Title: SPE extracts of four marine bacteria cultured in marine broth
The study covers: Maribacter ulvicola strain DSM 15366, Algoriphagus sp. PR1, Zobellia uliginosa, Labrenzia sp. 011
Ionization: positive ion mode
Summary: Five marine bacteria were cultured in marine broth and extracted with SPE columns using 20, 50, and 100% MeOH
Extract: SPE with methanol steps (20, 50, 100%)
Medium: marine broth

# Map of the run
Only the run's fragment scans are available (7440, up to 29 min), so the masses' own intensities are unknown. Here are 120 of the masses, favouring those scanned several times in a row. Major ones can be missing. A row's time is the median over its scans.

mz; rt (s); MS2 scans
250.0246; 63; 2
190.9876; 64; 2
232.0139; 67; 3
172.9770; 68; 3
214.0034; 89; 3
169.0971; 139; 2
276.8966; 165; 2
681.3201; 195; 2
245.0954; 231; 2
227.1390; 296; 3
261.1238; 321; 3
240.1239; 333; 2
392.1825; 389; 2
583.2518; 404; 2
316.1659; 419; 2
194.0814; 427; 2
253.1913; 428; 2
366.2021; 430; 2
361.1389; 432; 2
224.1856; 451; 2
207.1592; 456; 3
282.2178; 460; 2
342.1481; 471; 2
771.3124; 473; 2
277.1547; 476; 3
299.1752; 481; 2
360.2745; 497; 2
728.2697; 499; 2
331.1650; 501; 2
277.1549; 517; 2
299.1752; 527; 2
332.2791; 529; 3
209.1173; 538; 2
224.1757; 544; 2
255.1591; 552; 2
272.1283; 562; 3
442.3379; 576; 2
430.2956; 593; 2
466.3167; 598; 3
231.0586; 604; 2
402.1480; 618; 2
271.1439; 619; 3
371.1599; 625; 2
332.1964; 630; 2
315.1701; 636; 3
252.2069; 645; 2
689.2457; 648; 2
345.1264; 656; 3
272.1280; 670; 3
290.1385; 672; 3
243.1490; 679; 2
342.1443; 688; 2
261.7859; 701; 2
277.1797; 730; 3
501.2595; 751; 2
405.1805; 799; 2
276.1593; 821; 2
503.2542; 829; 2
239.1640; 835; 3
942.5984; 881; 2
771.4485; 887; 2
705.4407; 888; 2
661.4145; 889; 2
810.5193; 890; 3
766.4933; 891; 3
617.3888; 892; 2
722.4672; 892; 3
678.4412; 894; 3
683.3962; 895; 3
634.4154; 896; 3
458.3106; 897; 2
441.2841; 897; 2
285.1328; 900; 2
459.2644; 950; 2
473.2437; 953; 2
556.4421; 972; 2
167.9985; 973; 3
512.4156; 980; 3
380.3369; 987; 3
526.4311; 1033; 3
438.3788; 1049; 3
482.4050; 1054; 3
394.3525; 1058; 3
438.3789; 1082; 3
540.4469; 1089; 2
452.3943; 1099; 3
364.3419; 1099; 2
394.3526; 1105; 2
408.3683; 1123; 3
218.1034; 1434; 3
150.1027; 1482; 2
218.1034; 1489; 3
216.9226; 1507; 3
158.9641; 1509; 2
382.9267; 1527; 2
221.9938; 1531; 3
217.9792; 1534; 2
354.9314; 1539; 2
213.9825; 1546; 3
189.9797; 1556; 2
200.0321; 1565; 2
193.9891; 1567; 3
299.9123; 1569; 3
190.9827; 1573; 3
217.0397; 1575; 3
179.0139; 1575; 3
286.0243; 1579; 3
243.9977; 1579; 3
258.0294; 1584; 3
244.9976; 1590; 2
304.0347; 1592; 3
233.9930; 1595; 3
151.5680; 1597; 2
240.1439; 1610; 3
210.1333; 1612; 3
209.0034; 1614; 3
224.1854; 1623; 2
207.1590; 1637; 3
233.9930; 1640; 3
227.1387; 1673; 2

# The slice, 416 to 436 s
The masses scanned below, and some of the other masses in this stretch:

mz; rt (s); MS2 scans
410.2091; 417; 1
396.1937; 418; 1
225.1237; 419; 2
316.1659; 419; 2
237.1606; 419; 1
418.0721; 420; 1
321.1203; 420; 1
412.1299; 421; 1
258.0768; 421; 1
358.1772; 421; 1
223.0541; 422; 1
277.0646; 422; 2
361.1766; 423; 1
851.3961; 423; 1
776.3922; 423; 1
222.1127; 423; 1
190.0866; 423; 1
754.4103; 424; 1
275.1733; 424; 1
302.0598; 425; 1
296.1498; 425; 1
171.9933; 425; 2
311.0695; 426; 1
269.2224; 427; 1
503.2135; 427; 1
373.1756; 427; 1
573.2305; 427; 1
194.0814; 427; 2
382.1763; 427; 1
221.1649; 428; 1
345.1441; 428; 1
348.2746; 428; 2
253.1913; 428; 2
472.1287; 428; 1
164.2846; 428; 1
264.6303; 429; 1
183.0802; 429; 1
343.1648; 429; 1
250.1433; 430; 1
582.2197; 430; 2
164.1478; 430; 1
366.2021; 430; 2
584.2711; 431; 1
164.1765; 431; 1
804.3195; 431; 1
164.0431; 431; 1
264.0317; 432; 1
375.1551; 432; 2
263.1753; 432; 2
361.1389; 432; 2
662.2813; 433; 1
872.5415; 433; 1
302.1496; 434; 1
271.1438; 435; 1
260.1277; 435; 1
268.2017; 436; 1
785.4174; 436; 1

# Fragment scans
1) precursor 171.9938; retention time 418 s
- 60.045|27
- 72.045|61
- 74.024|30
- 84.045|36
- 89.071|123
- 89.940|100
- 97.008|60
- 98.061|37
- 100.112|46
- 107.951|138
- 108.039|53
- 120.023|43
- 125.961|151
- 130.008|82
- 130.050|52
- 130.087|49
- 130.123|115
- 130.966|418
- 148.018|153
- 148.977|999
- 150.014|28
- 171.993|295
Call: Likely inorganic or metal-containing ion. (p = 0.80)

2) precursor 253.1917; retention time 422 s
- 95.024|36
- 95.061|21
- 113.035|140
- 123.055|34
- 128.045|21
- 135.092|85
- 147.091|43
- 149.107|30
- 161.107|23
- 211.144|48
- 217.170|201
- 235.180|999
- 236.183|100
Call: Ion C14H25N2O2+, likely [M+H]+ of C14H24N2O2; structure open. (p = 0.96).
Fragment ions: 235.180 C14H23N2O+ (H2O lost); 217.170 C14H21N2+ (2 H2O lost); 211.144 C11H19N2O2+ (C3H6 lost); 135.092 C8H11N2+ (C6H14O2 lost); 113.035 C4H5N2O2+ (C10H20 lost)

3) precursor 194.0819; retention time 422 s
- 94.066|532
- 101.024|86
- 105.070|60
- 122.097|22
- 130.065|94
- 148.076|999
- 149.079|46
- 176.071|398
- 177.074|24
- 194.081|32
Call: The ion is C10H12NO3+. (p = 1.00).
Fragment ions: 194.081 C10H12NO3+ (precursor); 176.071 C10H10NO2+ (H2O lost); 148.076 C9H10NO+ (CH2O2 lost); 130.065 C9H8N+ (CH2O2 + H2O lost); 105.070 C8H9+ (C2H3NO3 lost); 101.024 C4H5O3+ (C6H7N lost); 94.066 C6H8N+ (C4H4O3 lost)

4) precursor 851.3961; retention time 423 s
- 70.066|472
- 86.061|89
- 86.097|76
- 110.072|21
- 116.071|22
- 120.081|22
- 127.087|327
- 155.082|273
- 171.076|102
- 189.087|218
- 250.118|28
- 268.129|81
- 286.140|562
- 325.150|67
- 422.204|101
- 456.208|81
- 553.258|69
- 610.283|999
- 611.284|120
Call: Fragments with one fitting formula: 171.076 C7H11N2O3+, 155.082 C7H11N2O2+, 127.087 C6H11N2O+, 86.097 C5H12N+, 86.061 C4H8NO+, 70.066 C4H8N+.

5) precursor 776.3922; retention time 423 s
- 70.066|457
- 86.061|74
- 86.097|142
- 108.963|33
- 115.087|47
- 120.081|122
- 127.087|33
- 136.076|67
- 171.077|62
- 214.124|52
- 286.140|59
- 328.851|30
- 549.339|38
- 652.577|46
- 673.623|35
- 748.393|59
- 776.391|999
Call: Ion C33H55N9NaO11+, likely [M+Na]+ of C33H55N9O11; structure open. Another ion of the same compound would help confirm this. (p = 0.75).
Fragment ions: 776.391 C33H55N9NaO11+ (precursor); 748.393 C32H55N9NaO10+ (CO lost); 171.077 C7H11N2O3+; 136.076 C8H10NO+; 127.087 C6H11N2O+; 120.081 C8H10N+; 115.087 C5H11N2O+; 86.097 C5H12N+; 86.061 C4H8NO+; 70.066 C4H8N+

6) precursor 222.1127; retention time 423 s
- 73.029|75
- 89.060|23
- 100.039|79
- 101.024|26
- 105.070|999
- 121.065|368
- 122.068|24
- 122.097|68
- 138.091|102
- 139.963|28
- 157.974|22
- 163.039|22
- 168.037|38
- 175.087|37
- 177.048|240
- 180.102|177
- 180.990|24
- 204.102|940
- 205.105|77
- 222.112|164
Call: [M+H]+ of C12H15NO3, probably O=C(O)CCC(=O)NCCc1ccccc1. (p = 0.71).
Fragment ions: 222.112 C12H16NO3+ (precursor); 204.102 C12H14NO2+ (H2O lost); 180.102 C10H14NO2+ (C2H2O lost); 138.091 C8H12NO+ (C4H4O2 lost); 122.097 C8H12N+ from *NCCc1ccccc1; 121.065 C8H9O+ (C4H7NO2 lost); 105.070 C8H9+ from *CCc1ccccc1; 100.039 C4H6NO2+ (C8H10O lost); 73.029 C3H5O2+ (C9H11NO lost)
Chance of each structure for C12H15NO3 [M+H]+: O=C(O)CCC(=O)NCCc1ccccc1 (0.71); not listed (0.29)

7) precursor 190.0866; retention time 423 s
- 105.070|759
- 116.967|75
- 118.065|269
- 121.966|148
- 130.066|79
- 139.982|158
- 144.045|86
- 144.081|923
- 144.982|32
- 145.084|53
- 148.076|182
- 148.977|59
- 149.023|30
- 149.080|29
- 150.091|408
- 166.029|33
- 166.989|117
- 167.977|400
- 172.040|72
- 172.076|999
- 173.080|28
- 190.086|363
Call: Ion C11H12NO2+, likely [M+H]+ of C11H11NO2; structure open. (p = 0.89).
Fragment ions: 190.086 C11H12NO2+ (precursor); 172.076 C11H10NO+ (H2O lost); 148.076 C9H10NO+ (C2H2O lost); 144.081 C10H10N+ (CH2O2 lost); 144.045 C9H6NO+ (C2H6O lost); 130.066 C9H8N+ (C2H4O2 lost); 118.065 C8H8N+ (C3H4O2 lost); 105.070 C8H9+ (C3H3NO2 lost)

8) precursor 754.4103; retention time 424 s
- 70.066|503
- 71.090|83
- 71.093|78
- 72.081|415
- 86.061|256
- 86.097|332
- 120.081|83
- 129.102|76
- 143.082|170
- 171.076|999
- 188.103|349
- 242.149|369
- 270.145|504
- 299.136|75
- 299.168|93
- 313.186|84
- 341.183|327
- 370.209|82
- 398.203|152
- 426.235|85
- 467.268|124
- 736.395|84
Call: Comes out with scan 5, and together they fit one molecule, C33H55N9O11, as [M+Na]+ there and [M+H]+ here. The ion is then C33H56N9O11+.
Fragment ions: 736.395 C33H54N9O10+ (H2O lost); 299.168 C8H23N6O6+; 242.149 C11H20N3O3+; 188.103 C7H14N3O3+; 171.076 C7H11N2O3+; 143.082 C6H11N2O2+; 129.102 C6H13N2O+; 120.081 C8H10N+; 86.097 C5H12N+; 86.061 C4H8NO+; 72.081 C4H10N+; 70.066 C4H8N+

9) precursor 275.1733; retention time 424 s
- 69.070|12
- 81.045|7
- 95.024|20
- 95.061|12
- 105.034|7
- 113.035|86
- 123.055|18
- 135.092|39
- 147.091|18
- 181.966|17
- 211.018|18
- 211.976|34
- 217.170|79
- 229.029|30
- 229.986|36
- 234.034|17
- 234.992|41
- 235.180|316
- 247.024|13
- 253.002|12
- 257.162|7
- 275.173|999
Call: Elutes with scan 2, and together they fit one molecule, C14H24N2O2, as [M+H]+ there and [M+Na]+ here. That would make the ion C14H24N2NaO2+.
Fragment ions: 275.173 C14H24N2NaO2+ (precursor); 235.180 C14H23N2O+ (HNaO lost); 217.170 C14H21N2+; 147.091 C9H11N2+; 135.092 C8H11N2+ (C6H13NaO2 lost); 123.055 C6H7N2O+ (C8H17NaO lost); 113.035 C4H5N2O2+ (C10H19Na lost); 95.024 C4H3N2O+ (C10H21NaO lost)

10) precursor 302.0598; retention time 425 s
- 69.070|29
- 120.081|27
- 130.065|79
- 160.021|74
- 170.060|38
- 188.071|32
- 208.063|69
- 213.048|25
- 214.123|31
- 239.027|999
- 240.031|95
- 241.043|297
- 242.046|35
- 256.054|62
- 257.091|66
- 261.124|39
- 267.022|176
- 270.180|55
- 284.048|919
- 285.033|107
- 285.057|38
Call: Ion C14H12N3O3S+, likely [M+H]+ of C14H11N3O3S; structure open. (p = 0.84).
Fragment ions: 285.033 C14H9N2O3S+ (NH3 lost); 284.048 C14H10N3O2S+ (H2O lost); 256.054 C13H10N3OS+ (CH2O2 lost); 241.043 C13H9N2OS+ (CH3NO2 lost); 239.027 C13H7N2OS+ (CH5NO2 lost); 160.021 C9H6NS+ (C5H6N2O3 lost); 130.065 C9H8N+ (C5H4N2O3S lost)

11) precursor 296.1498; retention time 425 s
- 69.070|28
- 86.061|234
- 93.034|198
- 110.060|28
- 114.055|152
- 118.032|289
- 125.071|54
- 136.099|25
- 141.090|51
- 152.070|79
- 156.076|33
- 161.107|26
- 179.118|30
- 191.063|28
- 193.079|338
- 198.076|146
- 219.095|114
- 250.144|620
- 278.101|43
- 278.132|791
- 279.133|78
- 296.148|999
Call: Neutral losses: CH2O2 to 250.144. Fragments with one fitting formula: 114.055 C5H8NO2+, 93.034 C6H5O+, 86.061 C4H8NO+.

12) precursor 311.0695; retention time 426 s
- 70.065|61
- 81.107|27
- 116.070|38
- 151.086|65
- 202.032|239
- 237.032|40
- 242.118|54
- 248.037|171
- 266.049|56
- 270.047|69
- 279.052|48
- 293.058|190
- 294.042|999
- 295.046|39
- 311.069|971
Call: Best ion formula, uncertain: C13H15N2O5S+. (p = 0.81).
Fragment ions: 311.069 C13H15N2O5S+ (precursor); 294.042 C13H12NO5S+ (NH3 lost); 293.058 C13H13N2O4S+ (H2O lost); 266.049 C12H12NO4S+ (CH3NO lost); 248.037 C12H10NO3S+ (CH5NO2 lost); 202.032 C11H8NOS+ (C2H7NO4 lost); 151.086 C8H11N2O+ (C5H4O4S lost); 70.065 C4H8N+

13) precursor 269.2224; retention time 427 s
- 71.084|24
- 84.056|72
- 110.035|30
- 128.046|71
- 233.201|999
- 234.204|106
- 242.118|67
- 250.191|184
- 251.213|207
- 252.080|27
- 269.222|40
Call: Ion C15H29N2O2+, likely [M+H]+ of C15H28N2O2; structure open. (p = 0.71).
Fragment ions: 269.222 C15H29N2O2+ (precursor); 251.213 C15H27N2O+ (H2O lost); 233.201 C15H25N2+ (2 H2O lost)
Chance of each structure for C15H28N2O2 [M+H]+: [2-decyl-4-(hydroxymethyl)-1H-imidazol-5-yl]methanol, CCCCCCCCCCc1nc(CO)c(CO)[nH]1 (0.14); not listed (0.86)

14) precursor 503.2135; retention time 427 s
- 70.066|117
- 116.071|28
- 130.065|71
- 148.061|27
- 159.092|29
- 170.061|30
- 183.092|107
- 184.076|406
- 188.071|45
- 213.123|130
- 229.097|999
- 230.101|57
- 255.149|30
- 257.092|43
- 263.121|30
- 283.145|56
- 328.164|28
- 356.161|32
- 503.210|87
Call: Fragments with one fitting formula: 130.065 C9H8N+, 70.066 C4H8N+.

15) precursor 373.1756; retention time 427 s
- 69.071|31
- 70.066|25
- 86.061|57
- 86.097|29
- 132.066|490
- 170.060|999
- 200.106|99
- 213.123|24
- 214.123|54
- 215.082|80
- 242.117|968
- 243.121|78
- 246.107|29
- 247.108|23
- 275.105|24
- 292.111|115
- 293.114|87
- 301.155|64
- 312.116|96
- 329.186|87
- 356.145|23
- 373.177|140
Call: Ion C20H25N2O5+, likely [M+H]+ of C20H24N2O5; structure open. (p = 0.79).
Fragment ions: 373.177 C20H25N2O5+ (precursor); 329.186 C19H25N2O3+ (CO2 lost); 301.155 C17H21N2O3+ (C3H4O2 lost); 293.114 C14H17N2O5+ (C6H8 lost); 242.117 C15H16NO2+ (C5H9NO3 lost); 215.082 C12H11N2O2+ (C8H14O3 lost); 214.123 C14H16NO+ (C6H9NO4 lost); 200.106 C13H14NO+ (C7H11NO4 lost); 170.060 C11H8NO+; 132.066 C5H10NO3+; 86.061 C4H8NO+

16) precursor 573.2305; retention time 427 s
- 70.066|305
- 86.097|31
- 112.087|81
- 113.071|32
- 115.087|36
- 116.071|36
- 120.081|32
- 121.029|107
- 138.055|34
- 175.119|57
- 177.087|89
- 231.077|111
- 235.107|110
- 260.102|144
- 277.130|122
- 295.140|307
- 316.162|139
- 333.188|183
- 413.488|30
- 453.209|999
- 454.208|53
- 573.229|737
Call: Fragments with one fitting formula: 112.087 C5H10N3+, 70.066 C4H8N+.

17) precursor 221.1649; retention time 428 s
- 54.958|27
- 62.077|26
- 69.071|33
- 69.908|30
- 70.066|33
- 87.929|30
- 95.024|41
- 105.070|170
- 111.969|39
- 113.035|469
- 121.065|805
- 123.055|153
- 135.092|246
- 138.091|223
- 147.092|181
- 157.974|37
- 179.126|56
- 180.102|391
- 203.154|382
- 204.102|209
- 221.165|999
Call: Ion C13H21N2O+, likely [M+H]+ of C13H20N2O; structure open. (p = 0.73).
Fragment ions: 221.165 C13H21N2O+ (precursor); 203.154 C13H19N2+ (H2O lost); 147.092 C9H11N2+ (C4H10O lost); 138.091 C8H12NO+ (C5H9N lost); 135.092 C8H11N2+ (C5H10O lost); 123.055 C6H7N2O+ (C7H14 lost); 121.065 C8H9O+ (C5H12N2 lost); 105.070 C8H9+ (C5H12N2O lost); 95.024 C4H3N2O+ (C9H18 lost); 70.066 C4H8N+ (C9H13NO lost); 69.071 C5H9+ (C8H12N2O lost)

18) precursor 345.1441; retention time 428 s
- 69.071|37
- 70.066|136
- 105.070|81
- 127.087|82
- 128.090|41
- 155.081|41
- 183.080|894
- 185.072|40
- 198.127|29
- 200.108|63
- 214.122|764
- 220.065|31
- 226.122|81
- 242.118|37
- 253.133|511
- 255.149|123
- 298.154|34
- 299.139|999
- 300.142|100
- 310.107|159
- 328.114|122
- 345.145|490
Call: Ion C18H21N2O5+, likely [M+H]+ of C18H20N2O5; structure open. (p = 0.84).
Fragment ions: 345.145 C18H21N2O5+ (precursor); 310.107 C18H16NO4+ (H2O + NH3 lost); 299.139 C17H19N2O3+ (CH2O2 lost); 255.149 C16H19N2O+ (C2H2O4 lost); 253.133 C16H17N2O+ (C2H4O4 lost); 226.122 C15H16NO+ (C3H5NO4 lost); 214.122 C14H16NO+ (C4H5NO4 lost); 200.108 C13H14NO+ (C5H7NO4 lost); 185.072 C11H9N2O+ (C7H12O4 lost); 183.080 C13H11O+ (C5H10N2O4 lost); 155.081 C7H11N2O2+ (C11H10O3 lost); 127.087 C6H11N2O+; 105.070 C8H9+; 70.066 C4H8N+

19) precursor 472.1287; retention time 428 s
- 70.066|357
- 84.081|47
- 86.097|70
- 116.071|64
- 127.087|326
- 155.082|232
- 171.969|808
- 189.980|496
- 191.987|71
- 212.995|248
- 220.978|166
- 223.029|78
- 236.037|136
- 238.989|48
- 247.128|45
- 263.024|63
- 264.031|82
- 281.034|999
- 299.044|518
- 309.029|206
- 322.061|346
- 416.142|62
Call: Fragments with one fitting formula: 127.087 C6H11N2O+, 116.071 C5H10NO2+, 86.097 C5H12N+, 70.066 C4H8N+.

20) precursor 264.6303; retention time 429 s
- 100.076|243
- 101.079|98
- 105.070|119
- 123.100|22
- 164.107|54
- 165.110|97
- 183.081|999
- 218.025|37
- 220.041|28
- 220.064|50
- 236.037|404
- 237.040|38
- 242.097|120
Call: No confident match or formula.

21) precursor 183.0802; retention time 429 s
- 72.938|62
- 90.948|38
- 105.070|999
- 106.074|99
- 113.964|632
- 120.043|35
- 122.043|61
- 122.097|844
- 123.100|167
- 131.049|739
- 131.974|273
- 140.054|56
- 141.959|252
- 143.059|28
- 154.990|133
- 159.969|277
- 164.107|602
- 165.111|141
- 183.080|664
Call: Best ion formula, uncertain: C13H11O+. Some main peaks are unassigned, so the spectrum may be mixed.

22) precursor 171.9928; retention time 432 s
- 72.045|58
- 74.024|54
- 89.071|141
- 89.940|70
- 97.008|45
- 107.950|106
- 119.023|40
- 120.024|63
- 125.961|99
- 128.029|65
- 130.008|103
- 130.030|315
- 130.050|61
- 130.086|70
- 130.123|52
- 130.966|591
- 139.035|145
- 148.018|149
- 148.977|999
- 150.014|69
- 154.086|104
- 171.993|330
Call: Fragments with one fitting formula: 74.024 C2H4NO2+.

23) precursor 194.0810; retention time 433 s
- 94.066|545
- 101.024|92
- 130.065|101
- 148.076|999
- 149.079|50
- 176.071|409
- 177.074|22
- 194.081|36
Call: Tentatively 4-Anilino-4-oxobutanoic acid, O=C(O)CCC(=O)Nc1ccccc1 (C10H11NO3, [M+H]+). (p = 0.56).
Fragment ions: 194.081 C10H12NO3+ (precursor); 176.071 C10H10NO2+ (H2O lost); 148.076 C9H10NO+ (CH2O2 lost); 130.065 C9H8N+ (CH2O2 + H2O lost); 101.024 C4H5O3+ (C6H7N lost); 94.066 C6H8N+ (C4H4O3 lost)
Chance of each structure for C10H11NO3 [M+H]+: 4-Anilino-4-oxobutanoic acid, O=C(O)CCC(=O)Nc1ccccc1 (0.56); not listed (0.44)

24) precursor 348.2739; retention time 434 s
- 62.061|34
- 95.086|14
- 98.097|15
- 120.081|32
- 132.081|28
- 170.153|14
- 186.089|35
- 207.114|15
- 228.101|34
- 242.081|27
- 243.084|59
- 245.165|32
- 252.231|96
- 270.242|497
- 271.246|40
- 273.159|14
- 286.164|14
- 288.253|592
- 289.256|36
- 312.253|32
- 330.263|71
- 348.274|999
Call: The ion is C18H38NO5+. (p = 1.00).
Fragment ions: 348.274 C18H38NO5+ (precursor); 330.263 C18H36NO4+ (H2O lost); 312.253 C18H34NO3+ (2 H2O lost); 288.253 C16H34NO3+ (C2H4O2 lost); 270.242 C16H32NO2+ (C2H6O3 lost); 252.231 C16H30NO+; 132.081 C9H10N+; 120.081 C8H10N+; 62.061 C2H8NO+

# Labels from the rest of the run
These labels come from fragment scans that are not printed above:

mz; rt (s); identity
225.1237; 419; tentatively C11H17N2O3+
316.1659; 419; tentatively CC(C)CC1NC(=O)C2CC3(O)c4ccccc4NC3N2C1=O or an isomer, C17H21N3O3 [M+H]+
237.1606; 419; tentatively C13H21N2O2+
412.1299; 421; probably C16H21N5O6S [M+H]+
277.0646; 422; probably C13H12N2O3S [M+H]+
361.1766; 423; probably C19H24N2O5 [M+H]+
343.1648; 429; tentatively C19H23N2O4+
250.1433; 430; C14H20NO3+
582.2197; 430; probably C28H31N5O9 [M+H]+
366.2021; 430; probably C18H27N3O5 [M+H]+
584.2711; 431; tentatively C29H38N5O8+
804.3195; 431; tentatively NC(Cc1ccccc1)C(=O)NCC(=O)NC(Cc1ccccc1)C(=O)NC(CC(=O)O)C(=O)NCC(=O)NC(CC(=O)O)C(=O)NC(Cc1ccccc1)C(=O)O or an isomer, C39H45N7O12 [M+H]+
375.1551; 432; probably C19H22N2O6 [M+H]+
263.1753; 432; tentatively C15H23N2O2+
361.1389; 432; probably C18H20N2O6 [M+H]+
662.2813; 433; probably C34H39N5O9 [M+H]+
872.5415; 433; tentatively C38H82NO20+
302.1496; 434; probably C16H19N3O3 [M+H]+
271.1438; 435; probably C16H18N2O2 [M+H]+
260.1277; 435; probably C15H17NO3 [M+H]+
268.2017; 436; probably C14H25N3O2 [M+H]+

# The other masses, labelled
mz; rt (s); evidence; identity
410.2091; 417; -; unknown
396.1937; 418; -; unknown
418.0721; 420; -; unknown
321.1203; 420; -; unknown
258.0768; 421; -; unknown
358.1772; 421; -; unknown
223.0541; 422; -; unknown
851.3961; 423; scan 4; unknown
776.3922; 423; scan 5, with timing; probably [M+Na]+ of the molecule that gives 754.4103 (C33H55N9O11)
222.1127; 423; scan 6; likely O=C(O)CCC(=O)NCCc1ccccc1, C12H15NO3 [M+H]+
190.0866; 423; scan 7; probably C11H11NO2 [M+H]+
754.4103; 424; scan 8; probably C33H55N9O11 [M+H]+
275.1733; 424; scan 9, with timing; probably [M+Na]+ of the molecule that gives 253.1913 (C14H24N2O2)
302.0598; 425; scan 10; probably C14H11N3O3S [M+H]+
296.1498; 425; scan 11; unknown
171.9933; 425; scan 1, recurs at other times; probably an inorganic or metal-containing ion (perhaps background, or a peak's tail)
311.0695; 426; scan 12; tentatively C13H15N2O5S+
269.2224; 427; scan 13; probably C15H28N2O2 [M+H]+
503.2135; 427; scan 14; unknown
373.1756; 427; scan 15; probably C20H24N2O5 [M+H]+
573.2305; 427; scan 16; unknown
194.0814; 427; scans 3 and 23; tentatively 4-Anilino-4-oxobutanoic acid, C10H11NO3 [M+H]+
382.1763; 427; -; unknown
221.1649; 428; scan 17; probably C13H20N2O [M+H]+
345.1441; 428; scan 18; probably C18H20N2O5 [M+H]+
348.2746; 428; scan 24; C18H38NO5+
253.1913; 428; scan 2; probably C14H24N2O2 [M+H]+
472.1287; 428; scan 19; unknown
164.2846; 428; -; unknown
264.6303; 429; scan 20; unknown
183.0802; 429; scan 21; tentatively C13H11O+ (the spectrum may be mixed)
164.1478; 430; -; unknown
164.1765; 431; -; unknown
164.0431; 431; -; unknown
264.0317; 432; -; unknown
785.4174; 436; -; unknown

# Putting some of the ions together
- At 424 s, 2 masses probably come from one molecule, C33H55N9O11: 754.4103 [M+H]+ and 776.3922 [M+Na]+.
- At 428 s, 2 masses probably come from one molecule, C14H24N2O2: 253.1913 [M+H]+ and 275.1733 [M+Na]+.